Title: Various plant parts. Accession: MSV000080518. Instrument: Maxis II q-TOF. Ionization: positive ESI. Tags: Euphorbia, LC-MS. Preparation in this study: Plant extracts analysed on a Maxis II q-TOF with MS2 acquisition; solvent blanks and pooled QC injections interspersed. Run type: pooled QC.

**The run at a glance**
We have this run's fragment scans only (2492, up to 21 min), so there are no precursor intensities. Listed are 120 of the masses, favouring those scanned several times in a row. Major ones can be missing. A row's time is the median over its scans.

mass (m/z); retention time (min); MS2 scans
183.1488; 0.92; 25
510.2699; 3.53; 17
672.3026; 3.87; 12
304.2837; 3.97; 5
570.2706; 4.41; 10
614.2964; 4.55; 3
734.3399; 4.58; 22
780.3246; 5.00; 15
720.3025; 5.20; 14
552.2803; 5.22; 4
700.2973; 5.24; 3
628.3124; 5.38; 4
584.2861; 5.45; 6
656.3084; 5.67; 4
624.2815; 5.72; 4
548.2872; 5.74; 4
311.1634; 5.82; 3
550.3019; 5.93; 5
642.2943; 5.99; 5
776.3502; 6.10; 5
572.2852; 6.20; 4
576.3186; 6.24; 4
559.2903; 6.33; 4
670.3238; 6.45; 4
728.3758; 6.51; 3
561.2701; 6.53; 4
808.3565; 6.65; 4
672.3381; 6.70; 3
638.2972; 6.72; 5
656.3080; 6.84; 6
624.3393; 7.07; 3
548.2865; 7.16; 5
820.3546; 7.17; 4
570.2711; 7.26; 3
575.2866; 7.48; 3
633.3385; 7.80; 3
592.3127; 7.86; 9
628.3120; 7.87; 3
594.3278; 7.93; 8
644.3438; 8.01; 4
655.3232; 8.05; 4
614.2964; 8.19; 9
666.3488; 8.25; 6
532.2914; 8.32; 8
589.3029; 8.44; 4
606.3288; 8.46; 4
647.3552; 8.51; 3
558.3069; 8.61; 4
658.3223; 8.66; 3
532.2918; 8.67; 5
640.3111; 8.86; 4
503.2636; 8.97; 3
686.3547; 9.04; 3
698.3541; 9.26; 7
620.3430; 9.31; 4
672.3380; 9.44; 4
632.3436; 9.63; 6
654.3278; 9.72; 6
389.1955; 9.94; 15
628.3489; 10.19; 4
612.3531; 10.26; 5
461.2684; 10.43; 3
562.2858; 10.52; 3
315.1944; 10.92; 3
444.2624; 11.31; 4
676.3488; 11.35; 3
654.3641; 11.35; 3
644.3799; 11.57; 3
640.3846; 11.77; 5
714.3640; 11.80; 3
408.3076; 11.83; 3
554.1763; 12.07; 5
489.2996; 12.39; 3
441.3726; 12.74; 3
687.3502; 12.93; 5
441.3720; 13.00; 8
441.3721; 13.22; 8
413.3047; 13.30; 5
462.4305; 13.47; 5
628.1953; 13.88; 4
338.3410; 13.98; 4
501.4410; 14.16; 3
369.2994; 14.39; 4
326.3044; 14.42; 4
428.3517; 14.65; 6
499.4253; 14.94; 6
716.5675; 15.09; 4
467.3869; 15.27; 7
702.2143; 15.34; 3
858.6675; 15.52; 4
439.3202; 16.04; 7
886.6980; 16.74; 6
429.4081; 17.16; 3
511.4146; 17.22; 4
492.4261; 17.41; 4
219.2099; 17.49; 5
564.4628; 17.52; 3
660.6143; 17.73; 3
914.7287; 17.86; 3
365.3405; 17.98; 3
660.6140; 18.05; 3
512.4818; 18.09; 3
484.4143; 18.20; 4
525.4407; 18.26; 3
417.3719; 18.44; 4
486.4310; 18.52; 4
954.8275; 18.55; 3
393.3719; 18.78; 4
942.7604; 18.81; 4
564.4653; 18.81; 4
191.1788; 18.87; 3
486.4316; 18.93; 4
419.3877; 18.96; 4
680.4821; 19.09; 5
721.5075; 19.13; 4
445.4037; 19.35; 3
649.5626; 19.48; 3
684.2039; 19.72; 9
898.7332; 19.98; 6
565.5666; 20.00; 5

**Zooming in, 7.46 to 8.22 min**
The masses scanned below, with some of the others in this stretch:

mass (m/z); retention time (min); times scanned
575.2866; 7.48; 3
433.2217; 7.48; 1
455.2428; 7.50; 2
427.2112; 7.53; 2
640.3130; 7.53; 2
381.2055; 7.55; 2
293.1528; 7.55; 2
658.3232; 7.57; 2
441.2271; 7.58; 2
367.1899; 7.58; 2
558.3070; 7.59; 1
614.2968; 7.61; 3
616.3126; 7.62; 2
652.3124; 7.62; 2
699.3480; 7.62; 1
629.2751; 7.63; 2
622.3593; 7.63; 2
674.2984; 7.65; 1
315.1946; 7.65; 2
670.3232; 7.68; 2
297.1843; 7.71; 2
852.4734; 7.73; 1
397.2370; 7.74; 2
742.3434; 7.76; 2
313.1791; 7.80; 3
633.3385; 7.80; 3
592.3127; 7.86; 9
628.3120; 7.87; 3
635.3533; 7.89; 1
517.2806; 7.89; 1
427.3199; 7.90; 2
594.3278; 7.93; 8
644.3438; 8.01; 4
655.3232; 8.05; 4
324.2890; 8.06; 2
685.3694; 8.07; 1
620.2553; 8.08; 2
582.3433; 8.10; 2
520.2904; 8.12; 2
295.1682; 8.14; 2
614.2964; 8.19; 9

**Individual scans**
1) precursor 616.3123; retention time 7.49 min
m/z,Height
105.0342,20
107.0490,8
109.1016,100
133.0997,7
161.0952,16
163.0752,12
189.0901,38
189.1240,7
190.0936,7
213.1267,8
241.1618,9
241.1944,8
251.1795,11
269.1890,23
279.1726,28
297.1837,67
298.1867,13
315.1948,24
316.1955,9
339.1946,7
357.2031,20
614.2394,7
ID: Likely formula C33H42O10 ([M+NH4]+, ion C33H46NO10+).
Peak formulas, by exact mass: m/z 357.2031 C22H29O4+ | m/z 339.1946 C22H27O3+ | m/z 315.1948 C20H27O3+ | m/z 297.1837 C20H25O2+ | m/z 279.1726 C20H23O+ | m/z 269.1890 C19H25O+ | m/z 251.1795 C19H23+ | m/z 241.1944 C18H25+ | m/z 213.1267 C15H17O+ | m/z 189.0901 C12H13O2+ | m/z 163.0752 C10H11O2+ | m/z 161.0952 C11H13O+ | m/z 133.0997 C10H13+ | m/z 109.1016 C8H13+ | m/z 107.0490 C7H7O+ | m/z 105.0342 C7H5O+

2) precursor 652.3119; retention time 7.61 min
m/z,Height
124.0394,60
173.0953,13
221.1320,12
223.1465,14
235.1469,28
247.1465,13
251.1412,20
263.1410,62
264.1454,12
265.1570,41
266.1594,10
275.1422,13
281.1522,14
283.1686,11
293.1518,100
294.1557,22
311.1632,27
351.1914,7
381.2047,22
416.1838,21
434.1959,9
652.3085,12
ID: Likely formula C36H45NO10 ([M+H]+, ion C36H46NO10+). Class: Carboxylic acids and derivatives. A better scan would help confirm this.
Ranked candidates for C36H45NO10 [M+H]+: C=C(C)C1C=CC(OC(=O)c2cccnc2)C23COC(C)(C(=O)C4(OC(C)=O)CC(C)C(OC(=O)CCC)C4C2OC(=O)CCC)C13 (0.11) | something else (0.89)
Peak formulas, by exact mass: m/z 652.3085 C36H46NO10+ precursor | m/z 434.1959 C26H28NO5+ | m/z 416.1838 C26H26NO4+ | m/z 381.2047 C24H29O4+ | m/z 351.1914 C23H27O3+ | m/z 311.1632 C20H23O3+ | m/z 293.1518 C20H21O2+ | m/z 283.1686 C19H23O2+ | m/z 281.1522 C19H21O2+ | m/z 275.1422 C20H19O+ | m/z 265.1570 C19H21O+ | m/z 263.1410 C19H19O+ | m/z 251.1412 C18H19O+ | m/z 247.1465 C19H19+ | m/z 235.1469 C18H19+ | m/z 223.1465 C17H19+ | m/z 221.1320 C17H17+ | m/z 173.0953 C12H13O+ | m/z 124.0394 C6H6NO2+

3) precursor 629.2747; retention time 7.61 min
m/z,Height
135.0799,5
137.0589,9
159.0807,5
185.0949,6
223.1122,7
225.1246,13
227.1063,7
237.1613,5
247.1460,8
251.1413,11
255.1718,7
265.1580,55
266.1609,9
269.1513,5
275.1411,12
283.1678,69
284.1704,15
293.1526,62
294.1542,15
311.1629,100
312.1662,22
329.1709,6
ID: Tentative: Resiniferatoxin (C37H40O9, [M+H]+), c1c(CC(=O)OCC2=CC3C4OC5(Cc6ccccc6)OC4(C(=C)C)CC(C)C3(O5)C3C=C(C)C(=O)C3(O)C2)ccc(O)c1OC, or a close isomer.
Peak formulas, by exact mass: m/z 311.1629 C20H23O3+ | m/z 293.1526 C20H21O2+ | m/z 283.1678 C19H23O2+ | m/z 275.1411 C20H19O+ | m/z 265.1580 C19H21O+ | m/z 255.1718 C18H23O+ | m/z 251.1413 C18H19O+ | m/z 247.1460 C19H19+ | m/z 237.1613 C18H21+ | m/z 227.1063 C15H15O2+ | m/z 225.1246 C16H17O+ | m/z 223.1122 C16H15O+ | m/z 185.0949 C13H13O+ | m/z 159.0807 C11H11O+ | m/z 137.0589 C8H9O2+ | m/z 135.0799 C9H11O+

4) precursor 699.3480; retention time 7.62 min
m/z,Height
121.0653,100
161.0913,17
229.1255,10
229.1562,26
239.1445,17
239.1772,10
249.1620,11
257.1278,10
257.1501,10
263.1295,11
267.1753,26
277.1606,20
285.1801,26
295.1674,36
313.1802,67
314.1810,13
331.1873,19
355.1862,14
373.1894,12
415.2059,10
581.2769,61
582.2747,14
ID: Composition C37H51N2O11+; not identified further. This ion alone may not settle the call.
Peak formulas, by exact mass: m/z 581.2769 C33H41O9+ | m/z 313.1802 C20H25O3+ | m/z 285.1801 C14H25N2O4+ | m/z 277.1606 C20H21O+ | m/z 267.1753 C19H23O+ | m/z 257.1278 C15H17N2O2+ | m/z 239.1445 C17H19O+ | m/z 161.0913 C6H13N2O3+ | m/z 121.0653 C8H9O+

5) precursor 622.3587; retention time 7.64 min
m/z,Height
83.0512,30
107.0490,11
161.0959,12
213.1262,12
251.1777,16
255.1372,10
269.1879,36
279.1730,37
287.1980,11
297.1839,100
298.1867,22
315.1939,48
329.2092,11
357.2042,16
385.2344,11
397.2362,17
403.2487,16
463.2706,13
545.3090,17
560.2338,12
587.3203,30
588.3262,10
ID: Likely formula C33H48O10 ([M+NH4]+, ion C33H52NO10+).
Peak formulas, by exact mass: m/z 587.3203 C33H47O9+ (loss of H2O + NH3) | m/z 545.3090 C31H45O8+ (loss of C2H7NO2) | m/z 463.2706 C26H39O7+ | m/z 403.2487 C24H35O5+ | m/z 397.2362 C25H33O4+ | m/z 385.2344 C24H33O4+ | m/z 357.2042 C22H29O4+ | m/z 329.2092 C21H29O3+ | m/z 315.1939 C20H27O3+ | m/z 297.1839 C20H25O2+ | m/z 287.1980 C19H27O2+ | m/z 279.1730 C20H23O+ | m/z 269.1879 C19H25O+ | m/z 255.1372 C17H19O2+ | m/z 251.1777 C19H23+ | m/z 213.1262 C15H17O+ | m/z 161.0959 C11H13O+ | m/z 107.0490 C7H7O+

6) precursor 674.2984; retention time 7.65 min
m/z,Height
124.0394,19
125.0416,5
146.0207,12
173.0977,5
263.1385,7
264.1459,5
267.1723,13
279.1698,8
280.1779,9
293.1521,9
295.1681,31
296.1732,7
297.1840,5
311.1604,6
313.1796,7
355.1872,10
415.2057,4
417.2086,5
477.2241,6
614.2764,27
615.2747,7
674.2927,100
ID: Appears at about the same time as scan 2, and the two masses fit one molecule, C36H45NO10, as [M+H]+ there and [M+Na]+ here. Going by this scan only: Candidate ion formulas, none certain: C38H44NO10+, score 0.11. Neutral losses: C2H4O2 to 614.2764.

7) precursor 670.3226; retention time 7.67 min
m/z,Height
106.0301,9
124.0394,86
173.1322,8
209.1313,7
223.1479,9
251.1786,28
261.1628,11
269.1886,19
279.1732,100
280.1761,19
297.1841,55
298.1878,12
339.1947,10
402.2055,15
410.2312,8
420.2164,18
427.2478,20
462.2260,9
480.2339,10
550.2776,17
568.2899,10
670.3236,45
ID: Likely formula C36H47NO11 ([M+H]+, ion C36H48NO11+).
Peak formulas, by exact mass: m/z 670.3236 C36H48NO11+ precursor | m/z 568.2899 C32H42NO8+ | m/z 550.2776 C32H40NO7+ | m/z 480.2339 C28H34NO6+ | m/z 462.2260 C28H32NO5+ | m/z 420.2164 C26H30NO4+ | m/z 410.2312 C25H32NO4+ | m/z 402.2055 C26H28NO3+ | m/z 339.1947 C22H27O3+ | m/z 297.1841 C20H25O2+ | m/z 279.1732 C20H23O+ | m/z 269.1886 C19H25O+ | m/z 261.1628 C20H21+ | m/z 251.1786 C19H23+ | m/z 223.1479 C17H19+ | m/z 209.1313 C16H17+ | m/z 173.1322 C13H17+ | m/z 124.0394 C6H6NO2+ | m/z 106.0301 C6H4NO+

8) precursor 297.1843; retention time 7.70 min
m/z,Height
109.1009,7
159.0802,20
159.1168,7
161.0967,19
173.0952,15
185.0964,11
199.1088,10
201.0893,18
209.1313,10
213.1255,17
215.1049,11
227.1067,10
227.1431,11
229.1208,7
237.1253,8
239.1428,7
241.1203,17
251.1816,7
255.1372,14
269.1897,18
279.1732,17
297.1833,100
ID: Composition C20H25O2+; not identified further. May be an in-source fragment.
Peak formulas, by exact mass: m/z 297.1833 C20H25O2+ precursor | m/z 279.1732 C20H23O+ (loss of H2O) | m/z 269.1897 C19H25O+ (loss of CO) | m/z 255.1372 C17H19O2+ (loss of C3H6) | m/z 251.1816 C19H23+ (loss of CH2O2) | m/z 241.1203 C16H17O2+ (loss of C4H8) | m/z 239.1428 C17H19O+ (loss of C3H6O) | m/z 237.1253 C17H17O+ (loss of C3H8O) | m/z 229.1208 C15H17O2+ (loss of C5H8) | m/z 227.1431 C16H19O+ (loss of C4H6O) | m/z 227.1067 C15H15O2+ (loss of C5H10) | m/z 215.1049 C14H15O2+ (loss of C6H10) | m/z 213.1255 C15H17O+ (loss of C5H8O) | m/z 209.1313 C16H17+ (loss of C4H8O2) | m/z 201.0893 C13H13O2+ (loss of C7H12) | m/z 185.0964 C13H13O+ | m/z 173.0952 C12H13O+ | m/z 161.0967 C11H13O+ | m/z 159.1168 C12H15+ | m/z 159.0802 C11H11O+ | m/z 109.1009 C8H13+

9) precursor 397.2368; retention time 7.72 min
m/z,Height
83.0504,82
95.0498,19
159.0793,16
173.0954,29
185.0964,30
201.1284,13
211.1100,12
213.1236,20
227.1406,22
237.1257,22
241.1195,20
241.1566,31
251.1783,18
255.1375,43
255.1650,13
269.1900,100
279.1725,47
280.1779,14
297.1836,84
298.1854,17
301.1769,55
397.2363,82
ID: Composition C25H33O4+; not identified further.
Ranked candidates for C25H34O5 [M+H-H2O]+: CC(C)=CCCC1(C)C=CC(OC(=O)C=C(C)C)C(C)(O)C=CC(=O)C(C=O)=CC1 (0.10) | something else (0.90)
Peak formulas, by exact mass: m/z 397.2363 C25H33O4+ precursor | m/z 301.1769 C19H25O3+ (loss of C6H8O) | m/z 297.1836 C20H25O2+ | m/z 279.1725 C20H23O+ | m/z 269.1900 C19H25O+ | m/z 255.1375 C17H19O2+ | m/z 251.1783 C19H23+ | m/z 241.1566 C17H21O+ | m/z 241.1195 C16H17O2+ | m/z 237.1257 C17H17O+ | m/z 227.1406 C16H19O+ | m/z 211.1100 C15H15O+ | m/z 201.1284 C14H17O+ | m/z 185.0964 C13H13O+ | m/z 173.0954 C12H13O+ | m/z 159.0793 C11H11O+ | m/z 95.0498 C6H7O+ | m/z 83.0504 C5H7O+

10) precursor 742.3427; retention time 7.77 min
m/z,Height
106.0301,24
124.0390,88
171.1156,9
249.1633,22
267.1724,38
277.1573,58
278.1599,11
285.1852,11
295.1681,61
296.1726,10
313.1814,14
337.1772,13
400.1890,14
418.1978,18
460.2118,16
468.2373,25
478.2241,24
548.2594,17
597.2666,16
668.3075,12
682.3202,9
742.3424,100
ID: Likely formula C39H51NO13 ([M+H]+, ion C39H52NO13+).
Peak formulas, by exact mass: m/z 742.3424 C39H52NO13+ precursor | m/z 682.3202 C37H48NO11+ (loss of C2H4O2) | m/z 668.3075 C36H46NO11+ (loss of C3H6O2) | m/z 597.2666 C33H41O10+ | m/z 548.2594 C32H38NO7+ | m/z 468.2373 C27H34NO6+ | m/z 400.1890 C26H26NO3+ | m/z 337.1772 C22H25O3+ | m/z 295.1681 C20H23O2+ | m/z 285.1852 C19H25O2+ | m/z 277.1573 C20H21O+ | m/z 267.1724 C19H23O+ | m/z 249.1633 C19H21+ | m/z 171.1156 C13H15+ | m/z 124.0390 C6H6NO2+ | m/z 106.0301 C6H4NO+

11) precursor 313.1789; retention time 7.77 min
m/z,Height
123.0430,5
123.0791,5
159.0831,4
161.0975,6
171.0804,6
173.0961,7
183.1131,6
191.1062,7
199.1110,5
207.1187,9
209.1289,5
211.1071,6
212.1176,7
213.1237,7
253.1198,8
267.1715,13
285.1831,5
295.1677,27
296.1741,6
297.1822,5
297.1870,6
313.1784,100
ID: Composition C20H25O3+; not identified further. A better scan would help confirm this.
Peak formulas, by exact mass: m/z 313.1784 C20H25O3+ precursor | m/z 295.1677 C20H23O2+ (loss of H2O) | m/z 285.1831 C19H25O2+ (loss of CO) | m/z 267.1715 C19H23O+ (loss of CH2O2) | m/z 253.1198 C17H17O2+ (loss of C3H8O) | m/z 207.1187 C16H15+ | m/z 199.1110 C14H15O+ | m/z 191.1062 C12H15O2+ | m/z 173.0961 C12H13O+ | m/z 171.0804 C12H11O+ | m/z 161.0975 C11H13O+ | m/z 123.0791 C8H11O+ | m/z 123.0430 C7H7O2+

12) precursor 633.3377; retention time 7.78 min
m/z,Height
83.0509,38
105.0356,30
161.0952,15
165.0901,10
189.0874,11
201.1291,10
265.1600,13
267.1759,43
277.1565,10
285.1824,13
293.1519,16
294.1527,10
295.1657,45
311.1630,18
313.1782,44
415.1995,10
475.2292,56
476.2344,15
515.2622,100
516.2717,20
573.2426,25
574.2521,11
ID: Composition C33H49N2O10+; not identified further. This ion alone may not settle the call.
Peak formulas, by exact mass: m/z 516.2717 C32H38NO5+ | m/z 294.1527 C12H24NO7+ | m/z 267.1759 C19H23O+ | m/z 265.1600 C19H21O+ | m/z 201.1291 C14H17O+ | m/z 189.0874 C7H13N2O4+ | m/z 165.0901 C10H13O2+ | m/z 161.0952 C11H13O+

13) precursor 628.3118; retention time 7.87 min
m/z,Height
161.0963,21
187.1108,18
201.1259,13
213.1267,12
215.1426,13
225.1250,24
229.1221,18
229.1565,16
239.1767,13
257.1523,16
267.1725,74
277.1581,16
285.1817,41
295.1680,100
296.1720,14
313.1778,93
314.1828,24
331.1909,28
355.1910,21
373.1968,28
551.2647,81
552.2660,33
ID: Likely formula C34H42O10 ([M+NH4]+, ion C34H46NO10+).
Peak formulas, by exact mass: m/z 551.2647 C32H39O8+ (loss of C2H7NO2) | m/z 373.1968 C22H29O5+ | m/z 355.1910 C22H27O4+ | m/z 331.1909 C20H27O4+ | m/z 313.1778 C20H25O3+ | m/z 295.1680 C20H23O2+ | m/z 285.1817 C19H25O2+ | m/z 277.1581 C20H21O+ | m/z 267.1725 C19H23O+ | m/z 257.1523 C17H21O2+ | m/z 239.1767 C18H23+ | m/z 229.1565 C16H21O+ | m/z 229.1221 C15H17O2+ | m/z 225.1250 C16H17O+ | m/z 215.1426 C15H19O+ | m/z 213.1267 C15H17O+ | m/z 201.1259 C14H17O+ | m/z 187.1108 C13H15O+ | m/z 161.0963 C11H13O+

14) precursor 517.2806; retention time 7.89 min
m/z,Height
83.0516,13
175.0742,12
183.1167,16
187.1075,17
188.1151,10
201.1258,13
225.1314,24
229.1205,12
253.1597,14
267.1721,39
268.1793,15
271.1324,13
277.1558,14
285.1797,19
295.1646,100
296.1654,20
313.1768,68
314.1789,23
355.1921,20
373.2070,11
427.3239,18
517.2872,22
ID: Tentative composition C29H41O8+.
Ranked candidates for C29H40O8 [M+H]+: CCC(=O)OCC1=CC2C(=O)C3(C=C(C)C(OC(=O)CC)C3(O)C1OC(=O)CC)C(C)CC1C2C1(C)C (0.18) | something else (0.82)
Peak formulas, by exact mass: m/z 355.1921 C22H27O4+ | m/z 313.1768 C20H25O3+ | m/z 277.1558 C20H21O+ | m/z 271.1324 C17H19O3+ | m/z 267.1721 C19H23O+ | m/z 253.1597 C18H21O+ | m/z 229.1205 C15H17O2+ | m/z 225.1314 C9H21O6+ | m/z 201.1258 C14H17O+ | m/z 183.1167 C14H15+ | m/z 175.0742 C11H11O2+

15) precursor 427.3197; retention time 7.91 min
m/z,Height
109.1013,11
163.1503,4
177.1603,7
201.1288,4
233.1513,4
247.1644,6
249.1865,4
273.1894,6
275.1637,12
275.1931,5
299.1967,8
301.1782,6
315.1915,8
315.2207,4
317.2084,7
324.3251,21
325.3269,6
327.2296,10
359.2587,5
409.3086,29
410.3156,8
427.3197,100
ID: Tentative composition C28H43O3+.
Ranked candidates for C28H44O4 [M+H-H2O]+: 3beta,5alpha,9alpha-trihydroxyergosta-7,22-dien-6-one, CC(C)C(C)C=CC(C)C1CCC2C3=CC(=O)C4(O)CC(O)CCC4(C)C3(O)CCC21C (0.13) | something else (0.87)
Peak formulas, by exact mass: m/z 427.3197 C28H43O3+ precursor | m/z 409.3086 C28H41O2+ (loss of H2O) | m/z 359.2587 C23H35O3+ (loss of C5H8) | m/z 327.2296 C22H31O2+ | m/z 317.2084 C20H29O3+ | m/z 315.1915 C20H27O3+ | m/z 301.1782 C19H25O3+ | m/z 299.1967 C20H27O2+ | m/z 275.1637 C17H23O3+ | m/z 249.1865 C16H25O2+ | m/z 233.1513 C15H21O2+ | m/z 201.1288 C14H17O+ | m/z 109.1013 C8H13+

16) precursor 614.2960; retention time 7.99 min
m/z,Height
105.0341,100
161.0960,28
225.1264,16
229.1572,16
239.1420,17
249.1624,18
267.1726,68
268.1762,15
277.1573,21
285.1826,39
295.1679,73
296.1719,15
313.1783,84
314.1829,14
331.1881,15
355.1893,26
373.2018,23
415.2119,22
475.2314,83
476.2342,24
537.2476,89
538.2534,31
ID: Composition C31H45NNaO10+; not identified further. This ion alone may not settle the call.
Peak formulas, by exact mass: m/z 161.0960 C11H13O+ | m/z 105.0341 C7H5O+

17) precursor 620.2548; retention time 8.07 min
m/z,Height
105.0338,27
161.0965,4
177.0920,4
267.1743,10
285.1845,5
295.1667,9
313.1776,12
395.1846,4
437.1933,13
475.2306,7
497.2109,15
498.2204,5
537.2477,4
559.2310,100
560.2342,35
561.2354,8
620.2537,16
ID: Candidate ion formulas, none certain: C27H42NO15+, score 0.37.

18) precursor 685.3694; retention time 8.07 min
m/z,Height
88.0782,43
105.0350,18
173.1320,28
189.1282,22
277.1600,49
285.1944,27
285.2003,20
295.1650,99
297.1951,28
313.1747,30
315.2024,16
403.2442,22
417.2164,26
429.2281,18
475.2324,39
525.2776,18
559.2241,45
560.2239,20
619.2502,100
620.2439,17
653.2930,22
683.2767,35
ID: Tentative composition C37H53N2O10+. This ion alone may not settle the call.
Peak formulas, by exact mass: m/z 559.2241 C28H35N2O10+ | m/z 429.2281 C25H33O6+ | m/z 417.2164 C26H29N2O3+ | m/z 313.1747 C15H25N2O5+ | m/z 297.1951 C19H25N2O+ | m/z 295.1650 C15H23N2O4+ | m/z 285.1944 C18H25N2O+ | m/z 277.1600 C20H21O+ | m/z 189.1282 C13H17O+ | m/z 173.1320 C13H17+ | m/z 105.0350 C7H5O+

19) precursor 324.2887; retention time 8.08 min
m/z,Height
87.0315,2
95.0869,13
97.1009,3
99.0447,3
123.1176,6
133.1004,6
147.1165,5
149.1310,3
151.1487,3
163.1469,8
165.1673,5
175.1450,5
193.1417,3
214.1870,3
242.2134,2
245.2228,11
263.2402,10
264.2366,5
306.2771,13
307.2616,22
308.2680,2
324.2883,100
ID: Composition C20H38NO2+; not identified further.
Peak formulas, by exact mass: m/z 324.2883 C20H38NO2+ precursor | m/z 307.2616 C20H35O2+ (loss of NH3) | m/z 306.2771 C20H36NO+ (loss of H2O) | m/z 242.2134 C14H28NO2+ (loss of C6H10) | m/z 163.1469 C12H19+ | m/z 151.1487 C11H19+ | m/z 149.1310 C11H17+ | m/z 147.1165 C11H15+ | m/z 133.1004 C10H13+ | m/z 123.1176 C9H15+ | m/z 99.0447 C5H7O2+ | m/z 97.1009 C7H13+ | m/z 95.0869 C7H11+

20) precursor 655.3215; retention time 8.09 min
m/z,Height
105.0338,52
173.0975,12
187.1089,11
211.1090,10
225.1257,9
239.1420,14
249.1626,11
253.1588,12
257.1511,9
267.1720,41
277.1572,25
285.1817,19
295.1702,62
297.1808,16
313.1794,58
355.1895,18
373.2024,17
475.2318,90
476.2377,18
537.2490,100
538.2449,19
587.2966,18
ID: Tentative composition C35H47N2O10+. This ion alone may not settle the call.
Peak formulas, by exact mass: m/z 587.2966 C31H43N2O9+ (loss of C4H4O) | m/z 538.2449 C30H36NO8+ | m/z 313.1794 C20H25O3+ | m/z 295.1702 C20H23O2+ | m/z 253.1588 C18H21O+ | m/z 249.1626 C19H21+ | m/z 239.1420 C17H19O+ | m/z 225.1257 C16H17O+ | m/z 187.1089 C8H15N2O3+ | m/z 173.0975 C12H13O+ | m/z 105.0338 C7H5O+

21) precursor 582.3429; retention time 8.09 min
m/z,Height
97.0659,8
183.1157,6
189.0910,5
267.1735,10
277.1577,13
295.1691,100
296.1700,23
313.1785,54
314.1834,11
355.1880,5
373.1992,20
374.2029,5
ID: Likely formula C34H44O7 ([M+NH4]+, ion C34H48NO7+). A better scan would help confirm this.
Peak formulas, by exact mass: m/z 373.1992 C22H29O5+ | m/z 355.1880 C22H27O4+ | m/z 313.1785 C20H25O3+ | m/z 295.1691 C20H23O2+ | m/z 277.1577 C20H21O+ | m/z 267.1735 C19H23O+ | m/z 189.0910 C12H13O2+ | m/z 183.1157 C14H15+ | m/z 97.0659 C6H9O+

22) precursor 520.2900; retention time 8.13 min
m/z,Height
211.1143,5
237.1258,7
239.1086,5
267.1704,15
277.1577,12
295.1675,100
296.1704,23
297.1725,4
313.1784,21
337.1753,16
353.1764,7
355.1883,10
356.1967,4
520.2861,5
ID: Likely formula C28H38O8 ([M+NH4]+, ion C28H42NO8+).
Peak formulas, by exact mass: m/z 520.2861 C28H42NO8+ precursor | m/z 355.1883 C22H27O4+ | m/z 313.1784 C20H25O3+ | m/z 295.1675 C20H23O2+ | m/z 277.1577 C20H21O+ | m/z 239.1086 C16H15O2+ | m/z 237.1258 C17H17O+

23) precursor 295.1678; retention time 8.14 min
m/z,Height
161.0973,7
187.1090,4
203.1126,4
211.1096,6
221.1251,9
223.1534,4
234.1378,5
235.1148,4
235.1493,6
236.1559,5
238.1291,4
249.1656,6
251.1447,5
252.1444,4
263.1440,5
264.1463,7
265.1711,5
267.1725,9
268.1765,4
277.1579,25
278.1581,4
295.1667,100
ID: Tentative composition C20H23O2+.
Peak formulas, by exact mass: m/z 295.1667 C20H23O2+ precursor | m/z 277.1579 C20H21O+ (loss of H2O) | m/z 267.1725 C19H23O+ (loss of CO) | m/z 263.1440 C19H19O+ (loss of CH4O) | m/z 251.1447 C18H19O+ (loss of C2H4O) | m/z 249.1656 C19H21+ (loss of CH2O2) | m/z 235.1493 C18H19+ (loss of C2H4O2) | m/z 211.1096 C15H15O+ (loss of C5H8O) | m/z 161.0973 C11H13O+

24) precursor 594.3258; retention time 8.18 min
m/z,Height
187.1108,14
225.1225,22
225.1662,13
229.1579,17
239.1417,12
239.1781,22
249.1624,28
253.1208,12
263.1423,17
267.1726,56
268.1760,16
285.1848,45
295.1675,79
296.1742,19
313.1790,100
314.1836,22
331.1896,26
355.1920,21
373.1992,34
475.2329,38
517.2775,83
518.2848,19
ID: Composition C31H48NO10+; not identified further.
Peak formulas, by exact mass: m/z 517.2775 C29H41O8+ (loss of C2H7NO2) | m/z 475.2329 C26H35O8+ | m/z 373.1992 C22H29O5+ | m/z 331.1896 C20H27O4+ | m/z 313.1790 C20H25O3+ | m/z 295.1675 C20H23O2+ | m/z 285.1848 C19H25O2+ | m/z 267.1726 C19H23O+ | m/z 263.1423 C19H19O+ | m/z 253.1208 C17H17O2+ | m/z 249.1624 C19H21+ | m/z 239.1781 C18H23+ | m/z 239.1417 C17H19O+ | m/z 229.1579 C16H21O+ | m/z 187.1108 C13H15O+

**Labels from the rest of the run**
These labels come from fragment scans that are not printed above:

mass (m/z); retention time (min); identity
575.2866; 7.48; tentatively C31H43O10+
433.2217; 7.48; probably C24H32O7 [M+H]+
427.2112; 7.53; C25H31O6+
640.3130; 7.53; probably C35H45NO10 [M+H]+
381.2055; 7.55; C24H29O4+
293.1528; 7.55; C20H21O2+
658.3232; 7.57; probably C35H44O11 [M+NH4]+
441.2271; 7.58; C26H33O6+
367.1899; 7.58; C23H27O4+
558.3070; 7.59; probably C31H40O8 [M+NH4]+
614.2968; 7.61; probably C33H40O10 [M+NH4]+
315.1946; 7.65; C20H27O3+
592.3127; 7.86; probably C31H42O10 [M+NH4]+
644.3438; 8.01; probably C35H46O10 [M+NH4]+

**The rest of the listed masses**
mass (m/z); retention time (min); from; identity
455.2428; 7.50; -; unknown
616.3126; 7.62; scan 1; probably C33H42O10 [M+NH4]+
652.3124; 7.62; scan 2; probably C36H45NO10 [M+H]+
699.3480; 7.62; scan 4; probably C37H51N2O11+
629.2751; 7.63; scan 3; tentatively Resiniferatoxin or an isomer, C37H40O9 [M+H]+
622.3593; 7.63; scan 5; probably C33H48O10 [M+NH4]+
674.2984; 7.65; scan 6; unknown
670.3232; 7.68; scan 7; probably C36H47NO11 [M+H]+
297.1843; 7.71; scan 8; C20H25O2+
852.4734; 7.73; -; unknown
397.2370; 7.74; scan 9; C25H33O4+
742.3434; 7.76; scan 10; probably C39H51NO13 [M+H]+
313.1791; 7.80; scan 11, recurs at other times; probably C20H25O3+ (perhaps background, or a peak's tail)
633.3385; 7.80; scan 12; probably C33H49N2O10+
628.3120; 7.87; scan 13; probably C34H42O10 [M+NH4]+
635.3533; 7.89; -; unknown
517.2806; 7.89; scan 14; tentatively C29H41O8+
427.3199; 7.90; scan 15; tentatively C28H43O3+
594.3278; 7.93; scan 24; C31H48NO10+
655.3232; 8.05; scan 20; tentatively C35H47N2O10+
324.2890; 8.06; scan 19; C20H38NO2+
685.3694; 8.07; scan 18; tentatively C37H53N2O10+
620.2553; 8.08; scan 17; unknown
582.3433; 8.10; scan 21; probably C34H44O7 [M+NH4]+
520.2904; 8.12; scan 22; probably C28H38O8 [M+NH4]+
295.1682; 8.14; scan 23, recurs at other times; tentatively C20H23O2+ (perhaps background, or a peak's tail)
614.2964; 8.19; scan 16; probably C31H45NNaO10+